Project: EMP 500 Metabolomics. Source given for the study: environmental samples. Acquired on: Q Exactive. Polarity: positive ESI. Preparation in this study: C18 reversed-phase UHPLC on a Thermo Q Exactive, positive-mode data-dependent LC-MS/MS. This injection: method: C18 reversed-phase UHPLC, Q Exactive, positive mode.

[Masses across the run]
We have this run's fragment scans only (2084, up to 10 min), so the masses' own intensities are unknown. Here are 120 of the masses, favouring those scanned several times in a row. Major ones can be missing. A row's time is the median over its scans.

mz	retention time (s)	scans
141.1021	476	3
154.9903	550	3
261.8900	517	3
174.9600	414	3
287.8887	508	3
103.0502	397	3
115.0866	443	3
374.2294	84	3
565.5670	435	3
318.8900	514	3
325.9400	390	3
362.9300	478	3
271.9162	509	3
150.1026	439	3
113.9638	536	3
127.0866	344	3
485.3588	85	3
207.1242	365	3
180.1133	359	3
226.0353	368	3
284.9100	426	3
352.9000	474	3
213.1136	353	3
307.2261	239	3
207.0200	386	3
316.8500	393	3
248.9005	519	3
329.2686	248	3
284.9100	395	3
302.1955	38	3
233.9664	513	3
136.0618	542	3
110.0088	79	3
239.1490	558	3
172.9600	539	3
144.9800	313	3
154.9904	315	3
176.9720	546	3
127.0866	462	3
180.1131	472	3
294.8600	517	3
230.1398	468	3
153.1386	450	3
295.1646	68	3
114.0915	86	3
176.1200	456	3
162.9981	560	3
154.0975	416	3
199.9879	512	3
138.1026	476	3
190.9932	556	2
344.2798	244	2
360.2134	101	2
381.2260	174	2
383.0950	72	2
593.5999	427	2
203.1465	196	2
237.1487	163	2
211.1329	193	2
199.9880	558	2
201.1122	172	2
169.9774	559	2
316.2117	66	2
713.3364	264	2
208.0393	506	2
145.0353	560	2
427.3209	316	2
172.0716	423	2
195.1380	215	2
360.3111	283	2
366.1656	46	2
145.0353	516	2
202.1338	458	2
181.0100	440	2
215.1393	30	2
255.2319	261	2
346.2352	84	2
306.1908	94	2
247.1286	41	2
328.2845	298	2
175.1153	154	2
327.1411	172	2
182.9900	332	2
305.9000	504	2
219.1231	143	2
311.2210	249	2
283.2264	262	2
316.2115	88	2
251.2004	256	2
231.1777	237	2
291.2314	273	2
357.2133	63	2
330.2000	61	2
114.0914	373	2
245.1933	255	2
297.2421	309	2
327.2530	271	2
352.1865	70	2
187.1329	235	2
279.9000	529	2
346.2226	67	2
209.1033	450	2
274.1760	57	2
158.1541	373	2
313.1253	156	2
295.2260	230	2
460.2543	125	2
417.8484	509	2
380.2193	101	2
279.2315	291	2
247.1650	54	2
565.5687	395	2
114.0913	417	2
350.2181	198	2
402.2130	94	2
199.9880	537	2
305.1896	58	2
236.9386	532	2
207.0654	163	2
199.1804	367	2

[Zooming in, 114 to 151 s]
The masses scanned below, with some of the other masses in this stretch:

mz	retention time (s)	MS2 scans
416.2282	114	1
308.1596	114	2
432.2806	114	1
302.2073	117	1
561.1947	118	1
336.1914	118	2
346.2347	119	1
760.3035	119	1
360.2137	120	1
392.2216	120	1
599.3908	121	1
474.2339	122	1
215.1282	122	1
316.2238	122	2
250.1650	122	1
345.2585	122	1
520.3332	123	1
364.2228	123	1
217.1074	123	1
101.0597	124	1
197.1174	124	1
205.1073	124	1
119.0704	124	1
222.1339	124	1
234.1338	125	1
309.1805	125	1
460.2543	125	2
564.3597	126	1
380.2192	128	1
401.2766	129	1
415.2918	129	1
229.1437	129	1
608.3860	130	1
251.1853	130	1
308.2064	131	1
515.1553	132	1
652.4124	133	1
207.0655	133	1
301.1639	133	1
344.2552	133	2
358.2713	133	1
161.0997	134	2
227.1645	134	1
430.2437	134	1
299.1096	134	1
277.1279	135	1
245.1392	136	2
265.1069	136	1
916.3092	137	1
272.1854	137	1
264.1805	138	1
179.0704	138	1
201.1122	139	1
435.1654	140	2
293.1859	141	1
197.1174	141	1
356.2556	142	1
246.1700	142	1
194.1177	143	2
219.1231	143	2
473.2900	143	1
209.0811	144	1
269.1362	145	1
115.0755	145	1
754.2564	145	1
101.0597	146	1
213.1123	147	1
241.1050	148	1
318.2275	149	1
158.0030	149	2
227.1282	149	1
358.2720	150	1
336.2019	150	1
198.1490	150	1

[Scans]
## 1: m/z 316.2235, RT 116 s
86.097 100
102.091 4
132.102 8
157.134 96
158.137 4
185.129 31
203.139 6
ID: Likely formula C15H29N3O4 ([M+H]+, ion C15H30N3O4+). Confidence 1.00.
Chance of each structure for C15H29N3O4 [M+H]+:
Ala-Ile-Ile, CCC(C)C(NC(=O)C(NC(=O)C(C)N)C(C)CC)C(=O)O 0.08
Ala-Ile-Leu, CCC(C)C(NC(=O)C(C)N)C(=O)NC(CC(C)C)C(=O)O 0.06
Ala-Leu-Ile, CCC(C)C(NC(=O)C(CC(C)C)NC(=O)C(C)N)C(=O)O 0.05
Ala-Leu-Leu, CC(C)CC(NC(=O)C(CC(C)C)NC(=O)C(C)N)C(=O)O 0.03
none of these 0.78
Peaks:
86.097 = C5H12N+
102.091 = C5H12NO+
132.102 = C6H14NO2+
157.134 = C8H17N2O+
185.129 = C9H17N2O2+
203.139 = C9H19N2O3+

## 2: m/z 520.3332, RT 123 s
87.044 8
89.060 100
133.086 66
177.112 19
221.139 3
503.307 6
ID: [M+NH4]+, C22H46O12, OCCOCCOCCOCCOCCOCCOCCOCCOCCOCCOCCO, undecaethylene glycol [level 2] A positional isomer or stereoisomer could give the same spectrum. Class: Organic oxygen compounds > Organooxygen compounds.
Peaks:
87.044 = C4H7O2+
89.060 = C4H9O2+ from *CCOCCO
133.086 = C6H13O3+ from *CCOCCOCCO
177.112 = C8H17O4+ from *CCOCCOCCOCCO
221.139 = C10H21O5+ from *CCOCCOCCOCCOCCO
503.307 = C22H47O12+ (loss of NH3)

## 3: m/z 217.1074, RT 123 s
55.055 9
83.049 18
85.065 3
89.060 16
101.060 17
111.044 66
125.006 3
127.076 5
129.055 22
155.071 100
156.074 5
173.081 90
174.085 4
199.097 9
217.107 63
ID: The ion is C10H17O5+. Confidence 0.99.
Peaks:
55.055 = C4H7+
83.049 = C5H7O+
89.060 = C4H9O2+
101.060 = C5H9O2+
111.044 = C6H7O2+
127.076 = C7H11O2+ (loss of C3H6O3)
129.055 = C6H9O3+ (loss of C4H8O2)
155.071 = C8H11O3+ (loss of C2H6O2)
173.081 = C8H13O4+ (loss of C2H4O)
199.097 = C10H15O4+ (loss of H2O)
217.107 = precursor

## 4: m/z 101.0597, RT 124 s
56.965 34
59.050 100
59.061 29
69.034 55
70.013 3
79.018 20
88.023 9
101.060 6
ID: The ion is C5H9O2+. Confidence 0.99.
Peaks:
59.050 = C3H7O+ (loss of C2H2O)
69.034 = C4H5O+ (loss of CH4O)
101.060 = precursor

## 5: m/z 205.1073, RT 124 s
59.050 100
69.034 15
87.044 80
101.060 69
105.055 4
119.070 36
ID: Likely formula C9H16O5 ([M+H]+, ion C9H17O5+). Confidence 0.98.
Chance of each structure for C9H16O5 [M+H]+:
[(2R)-4-methoxy-4-oxobutan-2-yl] (3R)-3-hydroxybutanoate, COC(=O)CC(C)OC(=O)CC(C)O (in silico) 0.11
none of these 0.89
Peaks:
59.050 = C3H7O+
69.034 = C4H5O+
87.044 = C4H7O2+
101.060 = C5H9O2+
105.055 = C4H9O3+
119.070 = C5H11O3+ (loss of C4H6O2)

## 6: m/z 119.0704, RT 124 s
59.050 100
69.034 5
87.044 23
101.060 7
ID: The ion is C5H11O3+. Confidence 1.00.
Peaks:
59.050 = C3H7O+ (loss of C2H4O2)
69.034 = C4H5O+
87.044 = C4H7O2+ (loss of CH4O)
101.060 = C5H9O2+ (loss of H2O)

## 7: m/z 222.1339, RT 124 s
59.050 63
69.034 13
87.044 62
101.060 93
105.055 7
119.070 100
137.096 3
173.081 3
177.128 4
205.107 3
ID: Appears at about the same time as scan 5, and together they fit one molecule, C9H16O5, as [M+H]+ there and [M+NH4]+ here. That would make the ion C9H20NO5+.
Chance of each structure for C9H16O5 [M+NH4]+:
[(2R)-4-methoxy-4-oxobutan-2-yl] (3R)-3-hydroxybutanoate, COC(=O)CC(C)OC(=O)CC(C)O (in silico) 0.15
none of these 0.85
Peaks:
59.050 = C3H7O+
69.034 = C4H5O+
87.044 = C4H7O2+
101.060 = C5H9O2+
105.055 = C4H9O3+
119.070 = C5H11O3+

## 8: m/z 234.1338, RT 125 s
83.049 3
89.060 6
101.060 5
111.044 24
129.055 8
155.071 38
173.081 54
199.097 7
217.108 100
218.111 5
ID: The ion is C10H20NO5+. Confidence 1.00.
Peaks:
89.060 = C4H9O2+
101.060 = C5H9O2+
111.044 = C6H7O2+
129.055 = C6H9O3+
155.071 = C8H11O3+
173.081 = C8H13O4+ (loss of C2H7NO)
199.097 = C10H15O4+ (loss of H2O + NH3)
217.108 = C10H17O5+ (loss of NH3)

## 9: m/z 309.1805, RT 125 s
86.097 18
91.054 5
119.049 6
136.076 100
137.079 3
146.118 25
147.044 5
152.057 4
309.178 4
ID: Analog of H-Tyr-Leu-OH (CC(C)CC(NC(=O)C(N)Cc1ccc(O)cc1)C(=O)O); mass difference +14.0157, +CH2. 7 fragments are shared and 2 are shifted. So [M+H]+ of C16H24N2O4. Likely change: one more CH2 (methylated form or homolog).
Peaks:
86.097 = C5H12N+
91.054 = C7H7+
119.049 = C8H7O+
136.076 = C8H10NO+
146.118 = C7H16NO2+
147.044 = C9H7O2+
309.178 = precursor

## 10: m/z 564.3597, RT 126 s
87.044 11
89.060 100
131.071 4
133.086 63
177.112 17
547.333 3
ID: C24H50O13, seen as [M+NH4]+. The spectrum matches dodecaethylene glycol, OCCOCCOCCOCCOCCOCCOCCOCCOCCOCCOCCOCCO (MSI level 2). Compound class: Organooxygen compounds.
Peaks:
87.044 = C4H7O2+
89.060 = C4H9O2+ from *CCOCCO
131.071 = C6H11O3+
133.086 = C6H13O3+ from *CCOCCOCCO
177.112 = C8H17O4+ from *CCOCCOCCOCCO
547.333 = C24H51O13+ (loss of NH3)

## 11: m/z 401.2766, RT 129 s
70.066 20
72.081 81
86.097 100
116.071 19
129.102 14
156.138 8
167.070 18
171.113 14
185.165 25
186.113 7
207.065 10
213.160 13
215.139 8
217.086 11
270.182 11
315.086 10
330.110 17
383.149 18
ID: Likely formula C19H36N4O5 ([M+H]+, ion C19H37N4O5+). Confidence 0.94. Likely class: Polypeptides.
Peaks:
70.066 = C4H8N+
72.081 = C4H10N+
86.097 = C5H12N+
116.071 = C5H10NO2+
129.102 = C6H13N2O+
156.138 = C9H18NO+
167.070 = C9H11O3+
171.113 = C8H15N2O2+
185.165 = C10H21N2O+
186.113 = C9H16NO3+
207.065 = C11H11O4+
213.160 = C11H21N2O2+
215.139 = C10H19N2O3+
217.086 = C13H13O3+
270.182 = C13H24N3O3+

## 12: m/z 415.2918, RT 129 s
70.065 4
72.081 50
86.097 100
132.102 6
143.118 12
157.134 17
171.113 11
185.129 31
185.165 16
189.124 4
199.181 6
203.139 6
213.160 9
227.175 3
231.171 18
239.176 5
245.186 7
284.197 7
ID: Likely formula C20H38N4O5 ([M+H]+, ion C20H39N4O5+). Confidence 0.97. Likely class: Polypeptides.
Chance of each structure for C20H38N4O5 [M+H]+:
CCC(C)C(NC(=O)C(NC(=O)C(NC(=O)C(C)N)C(C)CC)C(C)C)C(=O)O (in silico) 0.07
CCC(C)C(NC(=O)C(C)N)C(=O)NC(C(=O)NC(CC(C)C)C(=O)O)C(C)C (in silico) 0.03
none of these 0.90
Peaks:
72.081 = C4H10N+
86.097 = C5H12N+
132.102 = C6H14NO2+
143.118 = C7H15N2O+
157.134 = C8H17N2O+
171.113 = C8H15N2O2+
185.129 = C9H17N2O2+
185.165 = C10H21N2O+
199.181 = C11H23N2O+
203.139 = C9H19N2O3+
213.160 = C11H21N2O2+
231.171 = C11H23N2O3+
239.176 = C13H23N2O2+
245.186 = C12H25N2O3+
284.197 = C14H26N3O3+

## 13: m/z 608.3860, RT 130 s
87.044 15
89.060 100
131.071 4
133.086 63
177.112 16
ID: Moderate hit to HO-PEG13-OH, OCCOCCOCCOCCOCCOCCOCCOCCOCCOCCOCCOCCOCCO; C26H54O14 as [M+NH4]+. The formula is firmer than the structure.
Peaks:
87.044 = C4H7O2+
89.060 = C4H9O2+
133.086 = C6H13O3+
177.112 = C8H17O4+

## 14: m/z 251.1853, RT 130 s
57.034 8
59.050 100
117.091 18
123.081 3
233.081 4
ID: Likely formula C12H26O5 ([M+H]+, ion C12H27O5+). Confidence 0.97. Likely class: Organooxygen compounds.
Chance of each structure for C12H26O5 [M+H]+:
Tetrapropylene glycol, CC(O)COC(C)COC(C)COC(C)CO 0.48
CC(O)COCC(C)OC(C)COCC(C)O 0.05
1-[2-[2-(2-hydroxypropoxy)propoxy]propoxy]propan-2-ol, CC(O)COCC(C)OCC(C)OCC(C)O 0.04
CC(O)COC(C)COCC(C)OCC(C)O 0.04
none of these 0.39
Peaks:
57.034 = C3H5O+
59.050 = C3H7O+
117.091 = C6H13O2+

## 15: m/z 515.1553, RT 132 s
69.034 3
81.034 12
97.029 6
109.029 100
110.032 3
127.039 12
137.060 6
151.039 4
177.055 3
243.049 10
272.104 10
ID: Candidate ion formulas, none certain: C26H27O11+, score 0.54. Assuming C26H27O11+: peaks explained: 243.049 C10H11O7+, 151.039 C8H7O3+, 137.060 C8H9O2+, 127.039 C6H7O3+, 109.029 C6H5O2+, 97.029 C5H5O2+, 81.034 C5H5O+. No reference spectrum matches.

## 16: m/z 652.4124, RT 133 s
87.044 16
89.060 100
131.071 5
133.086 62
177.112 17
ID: C28H58O15, [M+NH4]+: HO-PEG14-OH or an isomer (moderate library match). O(CCO)CCOCCOCCOCCOCCOCCOCCOCCOCCOCCOCCOCCOCCO.
Peaks:
87.044 = C4H7O2+
89.060 = C4H9O2+
131.071 = C6H11O3+
133.086 = C6H13O3+
177.112 = C8H17O4+

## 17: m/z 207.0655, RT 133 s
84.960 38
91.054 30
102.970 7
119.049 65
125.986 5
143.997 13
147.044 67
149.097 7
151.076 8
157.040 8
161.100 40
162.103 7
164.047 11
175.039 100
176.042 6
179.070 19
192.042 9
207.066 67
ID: The ion is C11H11O4+. Confidence 1.00. Likely class: Cinnamic acids and derivatives.
Peaks:
91.054 = C7H7+
119.049 = C8H7O+ (loss of C3H4O3)
147.044 = C9H7O2+ (loss of C2H4O2)
151.076 = C9H11O2+ (loss of C2O2)
164.047 = C9H8O3+•
175.039 = C10H7O3+ (loss of CH4O)
179.070 = C10H11O3+ (loss of CO)
207.066 = precursor

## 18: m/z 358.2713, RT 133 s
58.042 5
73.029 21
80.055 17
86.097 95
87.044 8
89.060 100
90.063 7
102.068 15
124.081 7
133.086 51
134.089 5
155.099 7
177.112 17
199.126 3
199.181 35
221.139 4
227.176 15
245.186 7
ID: Likely formula C18H35N3O4 ([M+H]+, ion C18H36N3O4+). Confidence 0.97.
Peaks:
73.029 = C3H5O2+
86.097 = C5H12N+
87.044 = C4H7O2+
199.181 = C11H23N2O+
227.176 = C12H23N2O2+
245.186 = C12H25N2O3+

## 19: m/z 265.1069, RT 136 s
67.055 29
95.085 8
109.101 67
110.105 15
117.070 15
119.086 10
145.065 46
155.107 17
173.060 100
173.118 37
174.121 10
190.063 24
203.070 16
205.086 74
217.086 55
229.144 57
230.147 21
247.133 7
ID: The ion is C14H17O5+. Confidence 0.98.
Peaks:
67.055 = C5H7+
95.085 = C7H11+
109.101 = C8H13+
117.070 = C9H9+
119.086 = C9H11+
145.065 = C10H9O+
173.060 = C11H9O2+ (loss of C3H8O3)
190.063 = C11H10O3+•
203.070 = C12H11O3+ (loss of C2H6O2)
205.086 = C12H13O3+ (loss of C2H4O2)
217.086 = C13H13O3+ (loss of CH4O2)

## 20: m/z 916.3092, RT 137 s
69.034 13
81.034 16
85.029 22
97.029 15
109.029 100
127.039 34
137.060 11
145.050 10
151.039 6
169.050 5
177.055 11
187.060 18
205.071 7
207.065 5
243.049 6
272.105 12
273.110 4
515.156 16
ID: By mass alone: 85.029 C4H5O2+, 69.034 C4H5O+. No formula scored well. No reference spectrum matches.

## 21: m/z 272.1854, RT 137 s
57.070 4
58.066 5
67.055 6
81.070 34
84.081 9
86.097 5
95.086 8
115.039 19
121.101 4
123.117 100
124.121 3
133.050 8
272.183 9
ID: The ion is C14H26NO4+. Confidence 1.00.
Peaks:
58.066 = C3H8N+
67.055 = C5H7+
81.070 = C6H9+
84.081 = C5H10N+
86.097 = C5H12N+
95.086 = C7H11+
115.039 = C5H7O3+
121.101 = C9H13+
123.117 = C9H15+
133.050 = C5H9O4+
272.183 = precursor

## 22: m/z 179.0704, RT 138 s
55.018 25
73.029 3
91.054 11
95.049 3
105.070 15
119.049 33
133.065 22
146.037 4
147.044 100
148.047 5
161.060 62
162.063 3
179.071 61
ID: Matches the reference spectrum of Coniferyl aldehyde. Formula C10H10O3, ion [M+H]+, structure COc1cc(C=CC=O)ccc1O. Compound class: Phenols.
Peaks:
55.018 = C3H3O+
91.054 = C7H7+ benzyl/tropylium
95.049 = C6H7O+ (loss of C4H4O2)
105.070 = C8H9+ (loss of C2H2O3)
119.049 = C8H7O+ (loss of C2H4O2)
133.065 = C9H9O+ (loss of CH2O2)
147.044 = C9H7O2+ coumaroyl acylium
161.060 = C10H9O2+ (loss of H2O)
179.071 = precursor

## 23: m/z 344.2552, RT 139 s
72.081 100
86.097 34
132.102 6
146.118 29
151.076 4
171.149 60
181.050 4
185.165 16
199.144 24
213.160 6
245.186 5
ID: Likely formula C17H33N3O4 ([M+H]+, ion C17H34N3O4+). Confidence 1.00. Likely class: Polypeptides.
Chance of each structure for C17H33N3O4 [M+H]+:
CCC(C)C(NC(=O)C(NC(=O)C(N)C(C)C)C(C)C)C(=O)OC (in silico) 0.10
none of these 0.90
Peaks:
72.081 = C4H10N+
86.097 = C5H12N+
132.102 = C6H14NO2+
146.118 = C7H16NO2+
151.076 = C9H11O2+
171.149 = C9H19N2O+
185.165 = C10H21N2O+
199.144 = C10H19N2O2+
213.160 = C11H21N2O2+
245.186 = C12H25N2O3+ (loss of C5H9NO)

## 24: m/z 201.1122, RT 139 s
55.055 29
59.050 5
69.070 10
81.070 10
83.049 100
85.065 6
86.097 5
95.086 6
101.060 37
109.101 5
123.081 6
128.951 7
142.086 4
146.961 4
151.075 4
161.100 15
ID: The ion is C10H17O4+. Confidence 1.00.
Peaks:
55.055 = C4H7+
59.050 = C3H7O+
69.070 = C5H9+
81.070 = C6H9+
83.049 = C5H7O+
85.065 = C5H9O+
95.086 = C7H11+
101.060 = C5H9O2+
109.101 = C8H13+ (loss of C2H4O4)
123.081 = C8H11O+ (loss of C2H6O3)

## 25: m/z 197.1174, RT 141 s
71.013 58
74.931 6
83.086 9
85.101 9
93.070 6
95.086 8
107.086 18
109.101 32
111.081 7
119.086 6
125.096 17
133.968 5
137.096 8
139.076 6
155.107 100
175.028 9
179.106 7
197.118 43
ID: The ion is C11H17O3+. Confidence 0.99.
Peaks:
71.013 = C3H3O2+
83.086 = C6H11+
85.101 = C6H13+
93.070 = C7H9+
95.086 = C7H11+
107.086 = C8H11+ (loss of C3H6O3)
109.101 = C8H13+ (loss of C3H4O3)
111.081 = C7H11O+ (loss of C4H6O2)
119.086 = C9H11+ (loss of C2H6O3)
125.096 = C8H13O+ (loss of C3H4O2)
137.096 = C9H13O+ (loss of C2H4O2)
139.076 = C8H11O2+ (loss of C3H6O)
155.107 = C9H15O2+ (loss of C2H2O)
179.106 = C11H15O2+ (loss of H2O)
197.118 = precursor

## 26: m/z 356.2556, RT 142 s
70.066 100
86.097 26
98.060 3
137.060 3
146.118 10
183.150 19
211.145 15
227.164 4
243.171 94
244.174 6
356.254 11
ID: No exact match. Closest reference: diprotin A, CCC(C)C(N)C(=O)N1CCCC1C(=O)NC(C(=O)O)C(C)CC ([M+H]+ 342.2387), shifted by +14.0157 (+CH2). 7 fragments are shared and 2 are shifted. Likely C18H33N3O4, observed as [M+H]+. Suggests one more CH2 (methylated form or homolog).
Peaks:
70.066 = C4H8N+
86.097 = C5H12N+
98.060 = C5H8NO+
146.118 = C7H16NO2+
183.150 = C10H19N2O+
211.145 = C11H19N2O2+
243.171 = C12H23N2O3+
356.254 = precursor

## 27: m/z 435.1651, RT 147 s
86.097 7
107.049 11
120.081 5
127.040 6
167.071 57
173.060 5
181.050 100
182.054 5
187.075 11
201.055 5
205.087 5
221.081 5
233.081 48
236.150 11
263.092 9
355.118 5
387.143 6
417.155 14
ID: Likely formula C22H26O9 ([M+H]+, ion C22H27O9+). Confidence 0.97. Likely class: Furanoid lignans.
Chance of each structure for C22H26O9 [M+H]+:
Ciwujiatone, COc1cc(C(=O)C2COC(c3cc(OC)c(O)c(OC)c3)C2CO)cc(OC)c1O 0.49
none of these 0.51
Peaks:
107.049 = C7H7O+
127.040 = C6H7O3+
167.071 = C9H11O3+
173.060 = C11H9O2+
181.050 = C9H9O4+
187.075 = C12H11O2+
201.055 = C12H9O3+
205.087 = C12H13O3+
221.081 = C12H13O4+
233.081 = C13H13O4+
263.092 = C14H15O5+
355.118 = C20H19O6+
387.143 = C21H23O7+ (loss of CH4O2)
417.155 = C22H25O8+ (loss of H2O)

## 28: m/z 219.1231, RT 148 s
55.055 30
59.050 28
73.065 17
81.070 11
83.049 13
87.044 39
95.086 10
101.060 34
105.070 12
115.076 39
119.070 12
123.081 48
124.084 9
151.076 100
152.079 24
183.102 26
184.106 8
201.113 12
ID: Tentative composition C10H19O5+. Confidence 0.83.
Peaks:
55.055 = C4H7+
59.050 = C3H7O+
73.065 = C4H9O+
81.070 = C6H9+
83.049 = C5H7O+
87.044 = C4H7O2+
95.086 = C7H11+
101.060 = C5H9O2+
105.070 = C8H9+
115.076 = C6H11O2+
119.070 = C5H11O3+
123.081 = C8H11O+
151.076 = C9H11O2+
183.102 = C10H15O3+ (loss of 2 H2O)
201.113 = C10H17O4+ (loss of H2O)

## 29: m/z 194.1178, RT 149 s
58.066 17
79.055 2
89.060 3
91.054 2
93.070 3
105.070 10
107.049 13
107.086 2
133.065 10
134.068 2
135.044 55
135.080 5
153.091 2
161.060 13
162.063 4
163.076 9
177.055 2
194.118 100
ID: Likely formula C11H15NO2 ([M+H]+, ion C11H16NO2+). Confidence 1.00.
Chance of each structure for C11H15NO2 [M+H]+:
3,4-Methylenedioxy-N-methylamphetamine (MDMA), CNC(C)Cc1ccc2c(c1)OCO2 0.17
1-(1,3-benzodioxol-4-yl)-N-methylpropan-2-amine, CNC(C)Cc1cccc2c1OCO2 0.09
1-(3H-1,2-benzodioxol-6-yl)-N-methylpropan-2-amine, CNC(C)Cc1ccc2c(c1)OOC2 0.05
3-(1,3-benzodioxol-5-yl)-N-methylpropan-1-amine, CNCCCc1ccc2c(c1)OCO2 0.04
3-(1,3-benzodioxol-4-yl)-N-methylpropan-1-amine, CNCCCc1cccc2c1OCO2 0.03
none of these 0.62
Peaks:
58.066 = C3H8N+
93.070 = C7H9+
105.070 = C8H9+ (loss of C3H7NO2)
107.049 = C7H7O+ (loss of C4H9NO)
133.065 = C9H9O+ (loss of C2H7NO)
135.044 = C8H7O2+ (loss of C3H9N)
135.080 = C9H11O+ (loss of C2H5NO)
153.091 = C9H13O2+ (loss of C2H3N)
163.076 = C10H11O2+ (loss of CH5N)
194.118 = precursor

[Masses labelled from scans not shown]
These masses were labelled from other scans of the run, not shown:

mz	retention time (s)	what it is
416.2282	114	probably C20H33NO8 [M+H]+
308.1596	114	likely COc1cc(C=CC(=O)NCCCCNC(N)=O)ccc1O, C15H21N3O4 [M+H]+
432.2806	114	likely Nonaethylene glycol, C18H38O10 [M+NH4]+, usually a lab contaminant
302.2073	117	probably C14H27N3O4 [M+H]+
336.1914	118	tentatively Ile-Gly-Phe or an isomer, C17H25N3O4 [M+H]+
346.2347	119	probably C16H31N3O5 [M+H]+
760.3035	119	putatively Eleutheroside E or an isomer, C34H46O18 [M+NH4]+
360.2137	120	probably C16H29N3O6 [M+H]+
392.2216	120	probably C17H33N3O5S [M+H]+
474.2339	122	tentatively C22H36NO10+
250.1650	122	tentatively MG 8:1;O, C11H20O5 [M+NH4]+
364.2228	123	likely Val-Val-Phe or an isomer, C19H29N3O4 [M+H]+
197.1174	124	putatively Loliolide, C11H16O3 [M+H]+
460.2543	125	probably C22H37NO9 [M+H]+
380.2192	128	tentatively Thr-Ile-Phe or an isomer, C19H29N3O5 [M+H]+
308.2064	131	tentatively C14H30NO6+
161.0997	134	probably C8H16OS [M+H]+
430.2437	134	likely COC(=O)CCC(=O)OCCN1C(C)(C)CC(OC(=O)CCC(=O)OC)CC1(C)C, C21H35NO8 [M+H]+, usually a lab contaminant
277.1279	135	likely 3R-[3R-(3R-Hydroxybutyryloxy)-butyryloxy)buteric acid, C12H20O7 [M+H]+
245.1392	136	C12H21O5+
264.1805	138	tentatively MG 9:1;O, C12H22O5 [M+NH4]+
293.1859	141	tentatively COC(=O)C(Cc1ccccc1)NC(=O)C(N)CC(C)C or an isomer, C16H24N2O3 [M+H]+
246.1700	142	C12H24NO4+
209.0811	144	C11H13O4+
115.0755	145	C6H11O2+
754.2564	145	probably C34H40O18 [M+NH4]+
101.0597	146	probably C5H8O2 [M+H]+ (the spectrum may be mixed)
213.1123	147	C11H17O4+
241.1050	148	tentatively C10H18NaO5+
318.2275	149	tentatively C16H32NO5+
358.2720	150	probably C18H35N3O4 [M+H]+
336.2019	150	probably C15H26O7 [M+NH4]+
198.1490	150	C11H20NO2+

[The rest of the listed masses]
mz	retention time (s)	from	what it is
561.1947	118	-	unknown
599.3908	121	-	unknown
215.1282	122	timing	probably [M+H-H2O]+ of the molecule that gives 250.1650 (tentatively MG 8:1;O)
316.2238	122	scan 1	probably C15H29N3O4 [M+H]+
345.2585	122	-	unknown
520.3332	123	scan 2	putatively undecaethylene glycol, C22H46O12 [M+NH4]+, usually a lab contaminant
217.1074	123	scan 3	C10H17O5+
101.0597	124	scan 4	C5H9O2+
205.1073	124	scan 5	probably C9H16O5 [M+H]+
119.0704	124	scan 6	C5H11O3+
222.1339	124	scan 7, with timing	probably [M+NH4]+ of the molecule that gives 205.1073 (C9H16O5)
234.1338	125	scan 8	C10H20NO5+
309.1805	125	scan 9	probably C16H24N2O4 [M+H]+
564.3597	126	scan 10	putatively dodecaethylene glycol, C24H50O13 [M+NH4]+, usually a lab contaminant
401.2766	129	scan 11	probably C19H36N4O5 [M+H]+
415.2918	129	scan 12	probably C20H38N4O5 [M+H]+
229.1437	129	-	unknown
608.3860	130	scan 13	tentatively HO-PEG13-OH or an isomer, C26H54O14 [M+NH4]+, usually a lab contaminant
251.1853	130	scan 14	probably C12H26O5 [M+H]+
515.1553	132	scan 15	unknown
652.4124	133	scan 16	tentatively HO-PEG14-OH or an isomer, C28H58O15 [M+NH4]+, usually a lab contaminant
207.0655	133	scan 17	C11H11O4+
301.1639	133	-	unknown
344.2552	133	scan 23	probably C17H33N3O4 [M+H]+
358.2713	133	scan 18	probably C18H35N3O4 [M+H]+
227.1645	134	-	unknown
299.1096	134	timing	probably [M+Na]+ of the molecule that gives 277.1279 (C12H20O7)
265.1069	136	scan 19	C14H17O5+
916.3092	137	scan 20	unknown
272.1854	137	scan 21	C14H26NO4+
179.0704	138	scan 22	putatively Coniferyl aldehyde, C10H10O3 [M+H]+
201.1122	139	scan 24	C10H17O4+
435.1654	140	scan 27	probably C22H26O9 [M+H]+
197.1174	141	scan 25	C11H17O3+
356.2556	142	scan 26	probably C18H33N3O4 [M+H]+
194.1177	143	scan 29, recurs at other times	probably C11H15NO2 [M+H]+ (perhaps background, or a peak's tail)
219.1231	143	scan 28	tentatively C10H19O5+
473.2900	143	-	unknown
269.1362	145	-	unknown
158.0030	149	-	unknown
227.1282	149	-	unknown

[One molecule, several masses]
- At 122 s, 2 masses probably come from one molecule, tentatively MG 8:1;O (C11H20O5): 250.1650 [M+NH4]+ and 215.1282 [M+H-H2O]+.
- At 124 s, 2 masses probably come from one molecule, C9H16O5: 205.1073 [M+H]+ and 222.1339 [M+NH4]+.
- At 135 s, 2 masses probably come from one molecule, likely 3R-[3R-(3R-Hydroxybutyryloxy)-butyryloxy)buteric acid (C12H20O7): 277.1279 [M+H]+ and 299.1096 [M+Na]+.